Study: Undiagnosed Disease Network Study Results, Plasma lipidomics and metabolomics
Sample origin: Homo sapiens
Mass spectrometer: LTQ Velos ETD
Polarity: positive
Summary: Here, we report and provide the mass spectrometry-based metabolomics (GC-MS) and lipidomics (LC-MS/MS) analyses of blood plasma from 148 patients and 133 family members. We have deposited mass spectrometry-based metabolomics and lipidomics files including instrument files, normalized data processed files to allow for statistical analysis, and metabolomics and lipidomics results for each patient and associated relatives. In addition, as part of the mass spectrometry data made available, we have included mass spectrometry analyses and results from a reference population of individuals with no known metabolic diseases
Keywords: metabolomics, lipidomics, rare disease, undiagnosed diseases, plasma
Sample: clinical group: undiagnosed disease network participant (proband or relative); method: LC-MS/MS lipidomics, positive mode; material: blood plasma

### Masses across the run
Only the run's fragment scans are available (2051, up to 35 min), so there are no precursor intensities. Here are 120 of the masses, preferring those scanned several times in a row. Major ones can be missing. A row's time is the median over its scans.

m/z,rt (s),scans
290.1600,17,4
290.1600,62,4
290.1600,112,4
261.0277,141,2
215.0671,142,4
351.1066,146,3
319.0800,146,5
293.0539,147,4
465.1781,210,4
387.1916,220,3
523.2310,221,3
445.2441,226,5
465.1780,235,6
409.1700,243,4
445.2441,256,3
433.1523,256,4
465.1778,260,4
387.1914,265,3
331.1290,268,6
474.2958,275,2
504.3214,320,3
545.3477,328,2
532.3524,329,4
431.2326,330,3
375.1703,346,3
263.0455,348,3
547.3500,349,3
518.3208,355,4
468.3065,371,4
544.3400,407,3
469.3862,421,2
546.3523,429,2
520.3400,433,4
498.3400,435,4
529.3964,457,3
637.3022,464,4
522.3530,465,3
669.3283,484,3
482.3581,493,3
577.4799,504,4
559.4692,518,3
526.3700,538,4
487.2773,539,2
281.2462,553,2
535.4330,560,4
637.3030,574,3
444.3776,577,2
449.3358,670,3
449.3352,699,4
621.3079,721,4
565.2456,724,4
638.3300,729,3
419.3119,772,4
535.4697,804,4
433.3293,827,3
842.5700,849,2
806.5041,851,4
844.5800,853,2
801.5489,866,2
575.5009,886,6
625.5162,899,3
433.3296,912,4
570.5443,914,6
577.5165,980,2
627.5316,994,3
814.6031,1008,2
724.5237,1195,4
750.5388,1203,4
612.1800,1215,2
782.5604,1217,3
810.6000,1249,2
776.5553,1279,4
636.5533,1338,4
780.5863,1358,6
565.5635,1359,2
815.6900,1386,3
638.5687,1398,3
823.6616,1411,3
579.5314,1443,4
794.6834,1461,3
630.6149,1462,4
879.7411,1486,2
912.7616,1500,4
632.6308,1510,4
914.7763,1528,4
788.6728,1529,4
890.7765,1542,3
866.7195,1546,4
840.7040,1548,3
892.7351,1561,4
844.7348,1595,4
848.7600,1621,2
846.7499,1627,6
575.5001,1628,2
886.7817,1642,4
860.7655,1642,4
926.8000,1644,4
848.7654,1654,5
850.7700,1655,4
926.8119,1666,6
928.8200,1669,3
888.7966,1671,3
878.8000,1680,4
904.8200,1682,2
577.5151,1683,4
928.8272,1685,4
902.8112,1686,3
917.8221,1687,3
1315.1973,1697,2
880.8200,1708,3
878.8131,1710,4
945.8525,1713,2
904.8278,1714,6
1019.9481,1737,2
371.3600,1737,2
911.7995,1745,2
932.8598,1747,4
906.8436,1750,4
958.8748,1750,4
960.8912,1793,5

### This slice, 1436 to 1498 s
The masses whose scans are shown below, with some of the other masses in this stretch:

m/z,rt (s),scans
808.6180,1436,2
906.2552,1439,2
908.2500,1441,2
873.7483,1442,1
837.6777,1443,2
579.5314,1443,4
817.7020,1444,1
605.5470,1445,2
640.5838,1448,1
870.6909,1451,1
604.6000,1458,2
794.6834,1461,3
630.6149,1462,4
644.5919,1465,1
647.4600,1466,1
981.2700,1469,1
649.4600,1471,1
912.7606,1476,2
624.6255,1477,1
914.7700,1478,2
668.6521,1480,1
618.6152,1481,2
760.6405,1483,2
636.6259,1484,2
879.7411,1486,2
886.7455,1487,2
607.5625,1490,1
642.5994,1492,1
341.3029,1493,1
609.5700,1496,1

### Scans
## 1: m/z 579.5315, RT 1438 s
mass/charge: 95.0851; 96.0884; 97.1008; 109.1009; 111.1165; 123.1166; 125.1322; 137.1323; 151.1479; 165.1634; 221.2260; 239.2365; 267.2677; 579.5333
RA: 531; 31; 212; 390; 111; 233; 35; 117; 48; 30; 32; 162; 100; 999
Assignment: Best ion formula, uncertain: C37H71O4+.
Annotated peaks:
  m/z 95.0851 C7H11+
  m/z 97.1008 C7H13+
  m/z 109.1009 C8H13+
  m/z 111.1165 C8H15+
  m/z 123.1166 C9H15+
  m/z 125.1322 C9H17+
  m/z 137.1323 C10H17+
  m/z 151.1479 C11H19+
  m/z 165.1634 C12H21+
  m/z 221.2260 C16H29+
  m/z 239.2365 C16H31O+
  m/z 267.2677 C18H35O+
  m/z 579.5333 C37H71O4+ (precursor)

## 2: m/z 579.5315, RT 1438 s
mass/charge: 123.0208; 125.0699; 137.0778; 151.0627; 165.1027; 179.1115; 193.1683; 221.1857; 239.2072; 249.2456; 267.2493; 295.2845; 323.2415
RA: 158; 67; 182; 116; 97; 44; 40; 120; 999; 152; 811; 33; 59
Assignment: The ion is C37H71O4+. A better scan would help confirm this.

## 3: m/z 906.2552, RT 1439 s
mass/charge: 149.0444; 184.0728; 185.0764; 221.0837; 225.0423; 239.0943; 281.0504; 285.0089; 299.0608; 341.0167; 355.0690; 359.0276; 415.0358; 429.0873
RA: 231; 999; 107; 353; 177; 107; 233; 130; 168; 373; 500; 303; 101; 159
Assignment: By mass alone: 149.0444 C5H9O5+. Formula: undetermined. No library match.

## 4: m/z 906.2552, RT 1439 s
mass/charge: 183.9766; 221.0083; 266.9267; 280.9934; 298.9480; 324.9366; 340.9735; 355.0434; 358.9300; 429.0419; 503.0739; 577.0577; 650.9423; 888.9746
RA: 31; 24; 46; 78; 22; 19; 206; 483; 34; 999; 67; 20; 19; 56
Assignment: Reads as siloxane background ion. A better scan would help confirm this. (p = 0.93)

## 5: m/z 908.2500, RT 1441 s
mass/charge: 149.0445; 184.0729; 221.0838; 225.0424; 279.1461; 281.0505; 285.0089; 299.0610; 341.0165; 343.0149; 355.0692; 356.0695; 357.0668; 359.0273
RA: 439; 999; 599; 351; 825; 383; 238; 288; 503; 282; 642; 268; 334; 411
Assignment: By mass alone: 149.0445 C5H9O5+. Formula: undetermined. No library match.

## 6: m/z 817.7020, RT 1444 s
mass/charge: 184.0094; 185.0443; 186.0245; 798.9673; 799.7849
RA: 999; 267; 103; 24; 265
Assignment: Best ion formula, uncertain: C47H96N2O6P+. What was isolated is the M+2 isotope of that ion.

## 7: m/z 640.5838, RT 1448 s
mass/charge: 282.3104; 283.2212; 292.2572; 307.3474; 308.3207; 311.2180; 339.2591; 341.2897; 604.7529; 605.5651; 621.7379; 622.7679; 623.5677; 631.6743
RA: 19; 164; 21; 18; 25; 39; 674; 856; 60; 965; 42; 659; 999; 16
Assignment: Best ion formula, uncertain: C39H78NO5+. Much of the strong signal is not assigned to this ion.

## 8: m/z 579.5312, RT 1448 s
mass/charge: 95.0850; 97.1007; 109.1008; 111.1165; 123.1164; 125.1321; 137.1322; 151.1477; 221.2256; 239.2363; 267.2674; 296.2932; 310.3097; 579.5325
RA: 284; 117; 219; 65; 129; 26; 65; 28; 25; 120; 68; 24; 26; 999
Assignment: Best ion formula, uncertain: C37H71O4+.
Annotated peaks:
  m/z 95.0850 C7H11+
  m/z 97.1007 C7H13+
  m/z 109.1008 C8H13+
  m/z 111.1165 C8H15+
  m/z 123.1164 C9H15+
  m/z 125.1321 C9H17+
  m/z 137.1322 C10H17+
  m/z 151.1477 C11H19+
  m/z 221.2256 C16H29+
  m/z 239.2363 C16H31O+
  m/z 267.2674 C18H35O+
  m/z 579.5325 C37H71O4+ (precursor)

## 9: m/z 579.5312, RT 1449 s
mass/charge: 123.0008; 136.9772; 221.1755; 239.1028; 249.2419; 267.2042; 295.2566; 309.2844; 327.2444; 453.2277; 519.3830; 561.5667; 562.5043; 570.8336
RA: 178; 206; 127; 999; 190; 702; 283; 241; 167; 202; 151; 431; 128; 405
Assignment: The ion is C37H71O4+. A better scan would help confirm this.

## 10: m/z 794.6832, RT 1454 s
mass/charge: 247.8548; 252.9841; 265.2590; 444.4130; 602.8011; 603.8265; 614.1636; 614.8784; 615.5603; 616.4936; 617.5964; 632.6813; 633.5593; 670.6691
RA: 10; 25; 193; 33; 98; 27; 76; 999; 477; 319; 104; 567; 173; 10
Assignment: Best ion formula, uncertain: C48H92NO7+. A better scan would help confirm this. Much of the strong signal is not assigned to this ion.

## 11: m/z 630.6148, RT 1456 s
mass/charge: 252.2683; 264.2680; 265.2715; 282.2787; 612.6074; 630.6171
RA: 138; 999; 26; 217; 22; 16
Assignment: Fragments are those of a ceramide. Mass fits Cer 18:1;O2/24:1, C42H81NO3, as [M+H-H2O]+.
Annotated peaks:
  m/z 252.2683 C17H34N+
  m/z 264.2680 C18H34N+
  m/z 282.2787 C18H36NO+
  m/z 630.6171 C42H80NO2+ (precursor)

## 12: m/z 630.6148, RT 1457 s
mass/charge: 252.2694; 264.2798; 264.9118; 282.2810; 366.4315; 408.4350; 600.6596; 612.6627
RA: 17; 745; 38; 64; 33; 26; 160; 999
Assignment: The ion is C42H80NO2+. A better scan would help confirm this. Much of the strong signal is not assigned to this ion.

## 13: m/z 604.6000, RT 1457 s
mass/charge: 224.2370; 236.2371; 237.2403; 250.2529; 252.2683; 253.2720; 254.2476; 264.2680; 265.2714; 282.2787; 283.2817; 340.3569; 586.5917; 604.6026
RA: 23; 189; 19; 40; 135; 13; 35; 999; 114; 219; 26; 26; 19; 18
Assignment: Lipid: Cer 18:1;O2/22:0 (C40H79NO3, [M+H-H2O]+).
Annotated peaks:
  m/z 236.2371 C16H30N+
  m/z 252.2683 C17H34N+
  m/z 264.2680 C18H34N+
  m/z 282.2787 C18H36NO+
  m/z 604.6026 C40H78NO2+ (precursor)

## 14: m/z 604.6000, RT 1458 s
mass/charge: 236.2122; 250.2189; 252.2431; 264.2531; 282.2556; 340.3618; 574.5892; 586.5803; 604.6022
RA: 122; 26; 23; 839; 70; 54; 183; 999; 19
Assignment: Best ion formula, uncertain: C40H78NO2+. Much of the strong signal is not assigned to this ion.

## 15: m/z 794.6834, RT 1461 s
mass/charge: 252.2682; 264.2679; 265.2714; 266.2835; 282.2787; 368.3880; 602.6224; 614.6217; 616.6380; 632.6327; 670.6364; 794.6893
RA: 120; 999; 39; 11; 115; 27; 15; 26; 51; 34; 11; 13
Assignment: Likely formula C48H93NO8 ([M+H-H2O]+, ion C48H92NO7+). (p = 0.99).
Annotated peaks:
  m/z 252.2682 C17H34N+
  m/z 264.2679 C18H34N+
  m/z 282.2787 C18H36NO+
  m/z 616.6380 C42H82NO+
  m/z 794.6893 C48H92NO7+ (precursor)

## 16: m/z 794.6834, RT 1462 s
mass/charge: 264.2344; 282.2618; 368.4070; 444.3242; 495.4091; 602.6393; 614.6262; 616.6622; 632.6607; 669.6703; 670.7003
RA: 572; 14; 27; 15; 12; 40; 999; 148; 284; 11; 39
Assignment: The ion is C48H92NO7+. A better scan would help confirm this.

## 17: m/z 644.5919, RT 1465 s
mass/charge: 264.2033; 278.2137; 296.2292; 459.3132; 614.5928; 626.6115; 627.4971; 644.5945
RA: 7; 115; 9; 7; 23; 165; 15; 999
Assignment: The ion is C40H79NNaO3+. Another ion of the same compound would help confirm this.

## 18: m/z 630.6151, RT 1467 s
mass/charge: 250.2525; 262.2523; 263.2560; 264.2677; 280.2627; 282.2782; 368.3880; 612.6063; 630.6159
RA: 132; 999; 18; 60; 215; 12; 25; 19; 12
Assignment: The ion is C42H80NO2+. (p = 1.00).
Annotated peaks:
  m/z 250.2525 C17H32N+
  m/z 262.2523 C18H32N+
  m/z 264.2677 C18H34N+
  m/z 280.2627 C18H34NO+
  m/z 630.6159 C42H80NO2+ (precursor)

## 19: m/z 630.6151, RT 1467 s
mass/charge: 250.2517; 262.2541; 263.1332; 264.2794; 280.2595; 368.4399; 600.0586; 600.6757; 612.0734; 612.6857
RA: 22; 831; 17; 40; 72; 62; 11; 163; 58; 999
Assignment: Best ion formula, uncertain: C42H80NO2+. Much of the strong signal is not assigned to this ion.

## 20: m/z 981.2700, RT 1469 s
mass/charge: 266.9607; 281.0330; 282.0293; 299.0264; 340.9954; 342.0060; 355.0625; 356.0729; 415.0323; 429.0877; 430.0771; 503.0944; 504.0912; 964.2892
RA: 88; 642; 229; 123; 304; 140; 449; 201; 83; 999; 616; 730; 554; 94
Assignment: Reads as siloxane background ion. A better scan would help confirm this. (p = 0.93)

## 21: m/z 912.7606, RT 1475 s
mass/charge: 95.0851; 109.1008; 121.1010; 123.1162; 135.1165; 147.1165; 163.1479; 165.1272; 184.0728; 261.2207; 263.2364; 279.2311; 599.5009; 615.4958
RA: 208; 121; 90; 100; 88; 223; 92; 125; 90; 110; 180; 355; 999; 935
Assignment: Best ion formula, uncertain: C57H102NO7+.
Annotated peaks:
  m/z 95.0851 C7H11+
  m/z 109.1008 C8H13+
  m/z 121.1010 C9H13+
  m/z 123.1162 C9H15+
  m/z 135.1165 C10H15+
  m/z 147.1165 C11H15+
  m/z 163.1479 C12H19+
  m/z 165.1272 C11H17O+
  m/z 261.2207 C18H29O+
  m/z 263.2364 C18H31O+
  m/z 279.2311 C18H31O2+
  m/z 599.5009 C39H67O4+
  m/z 615.4958 C39H67O5+

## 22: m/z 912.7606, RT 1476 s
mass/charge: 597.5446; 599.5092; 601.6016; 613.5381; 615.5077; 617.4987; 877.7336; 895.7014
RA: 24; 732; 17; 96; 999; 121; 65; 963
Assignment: Best ion formula, uncertain: C57H102NO7+. A better scan would help confirm this.

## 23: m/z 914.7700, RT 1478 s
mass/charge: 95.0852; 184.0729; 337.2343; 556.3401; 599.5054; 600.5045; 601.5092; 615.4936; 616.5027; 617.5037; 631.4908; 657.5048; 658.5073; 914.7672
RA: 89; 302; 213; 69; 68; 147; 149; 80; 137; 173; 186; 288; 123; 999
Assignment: By mass alone: 95.0852 C7H11+. Formula: undetermined. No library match.

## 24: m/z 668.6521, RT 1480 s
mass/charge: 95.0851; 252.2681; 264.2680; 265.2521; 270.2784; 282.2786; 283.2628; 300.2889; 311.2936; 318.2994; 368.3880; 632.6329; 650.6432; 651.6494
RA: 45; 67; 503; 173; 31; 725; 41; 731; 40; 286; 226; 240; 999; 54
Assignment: Likely the lipid Cer 42:0;O3 (C42H85NO4, [M+H]+). (p = 0.72).
Annotated peaks:
  m/z 95.0851 C7H11+
  m/z 252.2681 C17H34N+
  m/z 264.2680 C18H34N+
  m/z 265.2521 C18H33O+
  m/z 282.2786 C18H36NO+
  m/z 283.2628 C18H35O2+
  m/z 300.2889 C18H38NO2+
  m/z 318.2994 C18H40NO3+
  m/z 368.3880 C24H50NO+
  m/z 632.6329 C42H82NO2+ (loss of 2 H2O)
  m/z 650.6432 C42H84NO3+ (loss of H2O)

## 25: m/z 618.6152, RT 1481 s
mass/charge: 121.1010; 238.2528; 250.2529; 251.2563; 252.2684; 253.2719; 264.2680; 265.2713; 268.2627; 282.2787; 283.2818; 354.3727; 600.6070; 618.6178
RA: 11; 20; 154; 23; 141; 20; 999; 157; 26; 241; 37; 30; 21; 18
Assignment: The ion is C41H80NO2+. (p = 1.00). Likely class: Sphingolipids.
Annotated peaks:
  m/z 250.2529 C17H32N+
  m/z 252.2684 C17H34N+
  m/z 264.2680 C18H34N+
  m/z 282.2787 C18H36NO+
  m/z 618.6178 C41H80NO2+ (precursor)

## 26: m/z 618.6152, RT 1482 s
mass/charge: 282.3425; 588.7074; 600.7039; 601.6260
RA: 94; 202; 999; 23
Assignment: The ion is C41H80NO2+. A better scan would help confirm this. Much of the strong signal is not assigned to this ion.

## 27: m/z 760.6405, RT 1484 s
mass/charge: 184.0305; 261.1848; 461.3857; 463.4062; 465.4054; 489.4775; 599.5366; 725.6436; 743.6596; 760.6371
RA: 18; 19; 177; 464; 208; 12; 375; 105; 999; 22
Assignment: The ion is C47H86NO6+. A better scan would help confirm this.

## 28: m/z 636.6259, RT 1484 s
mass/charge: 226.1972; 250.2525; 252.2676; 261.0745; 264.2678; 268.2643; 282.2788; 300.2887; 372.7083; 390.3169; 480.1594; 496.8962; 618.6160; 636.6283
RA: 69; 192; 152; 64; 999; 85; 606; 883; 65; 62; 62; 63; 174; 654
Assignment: Fragments are those of a ceramide. Mass fits Cer 18:1;O2/23:0, C41H81NO3, as [M+H]+. Double-bond positions are not determined.
Annotated peaks:
  m/z 250.2525 C17H32N+
  m/z 252.2676 C17H34N+
  m/z 264.2678 C18H34N+
  m/z 282.2788 C18H36NO+
  m/z 300.2887 C18H38NO2+
  m/z 618.6160 C41H80NO2+ (loss of H2O)
  m/z 636.6283 C41H82NO3+ (precursor)

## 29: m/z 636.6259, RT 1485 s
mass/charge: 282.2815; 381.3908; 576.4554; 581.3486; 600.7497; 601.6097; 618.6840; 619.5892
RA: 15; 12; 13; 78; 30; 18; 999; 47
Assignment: Reads as inorganic or metal-containing ion. (p = 0.80)

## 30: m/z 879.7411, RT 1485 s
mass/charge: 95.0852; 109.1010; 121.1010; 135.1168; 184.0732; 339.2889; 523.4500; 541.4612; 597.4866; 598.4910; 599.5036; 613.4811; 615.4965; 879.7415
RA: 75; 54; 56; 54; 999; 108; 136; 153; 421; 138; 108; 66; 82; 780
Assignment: By mass alone: 135.1168 C10H15+, 121.1010 C9H13+, 109.1010 C8H13+, 95.0852 C7H11+. Formula: undetermined. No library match.

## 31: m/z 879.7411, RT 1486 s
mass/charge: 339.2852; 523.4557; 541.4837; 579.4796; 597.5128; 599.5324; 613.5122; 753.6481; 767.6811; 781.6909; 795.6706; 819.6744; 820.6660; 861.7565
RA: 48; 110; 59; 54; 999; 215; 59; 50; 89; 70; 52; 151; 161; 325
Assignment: Best ion formula, uncertain: C57H99O6+. A better scan would help confirm this.

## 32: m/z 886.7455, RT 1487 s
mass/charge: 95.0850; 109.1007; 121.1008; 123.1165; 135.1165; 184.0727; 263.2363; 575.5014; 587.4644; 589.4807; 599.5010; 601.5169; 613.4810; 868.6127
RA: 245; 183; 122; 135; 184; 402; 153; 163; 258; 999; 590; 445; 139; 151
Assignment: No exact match. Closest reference: TG 51:4 ([M+NH4]+ 858.7545), shifted by +27.9949 (+CO). 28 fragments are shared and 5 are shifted. So [M+NH4]+ of C55H96O7. Treat the relationship as a lead only.
Annotated peaks:
  m/z 95.0850 C7H11+
  m/z 109.1007 C8H13+
  m/z 121.1008 C9H13+
  m/z 123.1165 C9H15+
  m/z 135.1165 C10H15+
  m/z 263.2363 C18H31O+
  m/z 575.5014 C37H67O4+
  m/z 587.4644 C37H63O5+
  m/z 589.4807 C37H65O5+
  m/z 599.5010 C39H67O4+
  m/z 601.5169 C39H69O4+
  m/z 613.4810 C39H65O5+

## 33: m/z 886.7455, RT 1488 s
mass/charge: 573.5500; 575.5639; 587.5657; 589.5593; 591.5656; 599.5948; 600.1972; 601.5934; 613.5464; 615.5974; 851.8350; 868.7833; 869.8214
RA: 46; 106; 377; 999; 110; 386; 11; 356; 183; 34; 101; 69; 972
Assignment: The ion is C55H100NO7+. A better scan would help confirm this.

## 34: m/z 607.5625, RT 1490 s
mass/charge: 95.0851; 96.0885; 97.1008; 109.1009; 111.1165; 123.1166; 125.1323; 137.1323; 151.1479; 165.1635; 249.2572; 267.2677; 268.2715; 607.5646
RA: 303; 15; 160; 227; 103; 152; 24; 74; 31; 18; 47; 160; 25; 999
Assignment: The ion is C39H75O4+. (p = 1.00).
Annotated peaks:
  m/z 95.0851 C7H11+
  m/z 97.1008 C7H13+
  m/z 109.1009 C8H13+
  m/z 111.1165 C8H15+
  m/z 123.1166 C9H15+
  m/z 125.1323 C9H17+
  m/z 137.1323 C10H17+
  m/z 151.1479 C11H19+
  m/z 165.1635 C12H21+
  m/z 249.2572 C18H33+
  m/z 267.2677 C18H35O+
  m/z 607.5646 C39H75O4+ (precursor)

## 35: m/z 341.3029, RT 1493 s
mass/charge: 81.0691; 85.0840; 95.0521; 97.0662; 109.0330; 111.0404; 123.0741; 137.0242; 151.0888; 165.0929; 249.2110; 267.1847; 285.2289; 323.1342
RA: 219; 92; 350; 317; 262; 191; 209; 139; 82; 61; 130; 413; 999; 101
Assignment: Best ion formula, uncertain: C21H41O3+. A better scan would help confirm this. Much of the strong signal is not assigned to this ion.

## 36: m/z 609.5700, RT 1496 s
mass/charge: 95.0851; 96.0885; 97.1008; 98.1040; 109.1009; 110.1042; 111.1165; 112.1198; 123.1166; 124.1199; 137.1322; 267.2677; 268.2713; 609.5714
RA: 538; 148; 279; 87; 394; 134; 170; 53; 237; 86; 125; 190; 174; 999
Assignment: By mass alone: 137.1322 C10H17+, 123.1166 C9H15+, 111.1165 C8H15+, 109.1009 C8H13+, 97.1008 C7H13+, 95.0851 C7H11+. Candidate ion formulas, none certain: C40H78ClO+, score 0.09. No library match.

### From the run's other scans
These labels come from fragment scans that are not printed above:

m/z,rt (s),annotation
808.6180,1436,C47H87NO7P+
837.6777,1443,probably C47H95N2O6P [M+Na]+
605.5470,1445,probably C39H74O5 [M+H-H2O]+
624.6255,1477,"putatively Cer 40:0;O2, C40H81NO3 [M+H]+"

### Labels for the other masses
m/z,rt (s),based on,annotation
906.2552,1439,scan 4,probably a siloxane background ion
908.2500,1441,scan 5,unknown
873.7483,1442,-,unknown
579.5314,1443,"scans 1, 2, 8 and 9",tentatively C37H71O4+
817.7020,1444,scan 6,perhaps an isotope peak of C47H96N2O6P+
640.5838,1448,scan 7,tentatively C39H78NO5+ (the spectrum may be mixed)
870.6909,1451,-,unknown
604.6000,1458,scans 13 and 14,"Cer 18:1;O2/22:0, C40H79NO3 [M+H-H2O]+"
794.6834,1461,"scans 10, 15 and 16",probably C48H93NO8 [M+H-H2O]+
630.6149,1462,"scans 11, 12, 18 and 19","Cer 18:1;O2/24:1, C42H81NO3 [M+H-H2O]+"
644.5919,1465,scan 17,probably C40H79NNaO3+
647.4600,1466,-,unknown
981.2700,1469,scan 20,probably a siloxane background ion
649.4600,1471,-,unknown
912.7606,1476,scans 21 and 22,tentatively C57H102NO7+
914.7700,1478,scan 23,unknown
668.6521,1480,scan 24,"likely Cer 42:0;O3, C42H85NO4 [M+H]+"
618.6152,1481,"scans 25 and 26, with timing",probably [M+H-H2O]+ of the molecule that gives 636.6259 (Cer 18:1;O2/23:0)
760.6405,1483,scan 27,probably C47H86NO6+
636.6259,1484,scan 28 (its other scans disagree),"Cer 18:1;O2/23:0, C41H81NO3 [M+H]+"
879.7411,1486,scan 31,tentatively C57H99O6+
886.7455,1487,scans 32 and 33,probably C55H96O7 [M+NH4]+
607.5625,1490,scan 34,C39H75O4+
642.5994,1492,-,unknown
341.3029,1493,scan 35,tentatively C21H41O3+ (the spectrum may be mixed)
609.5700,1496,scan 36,unknown

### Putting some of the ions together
- At 1484 s, 2 masses probably come from one molecule, Cer 18:1;O2/23:0 (C41H81NO3): 636.6259 [M+H]+ and 618.6152 [M+H-H2O]+.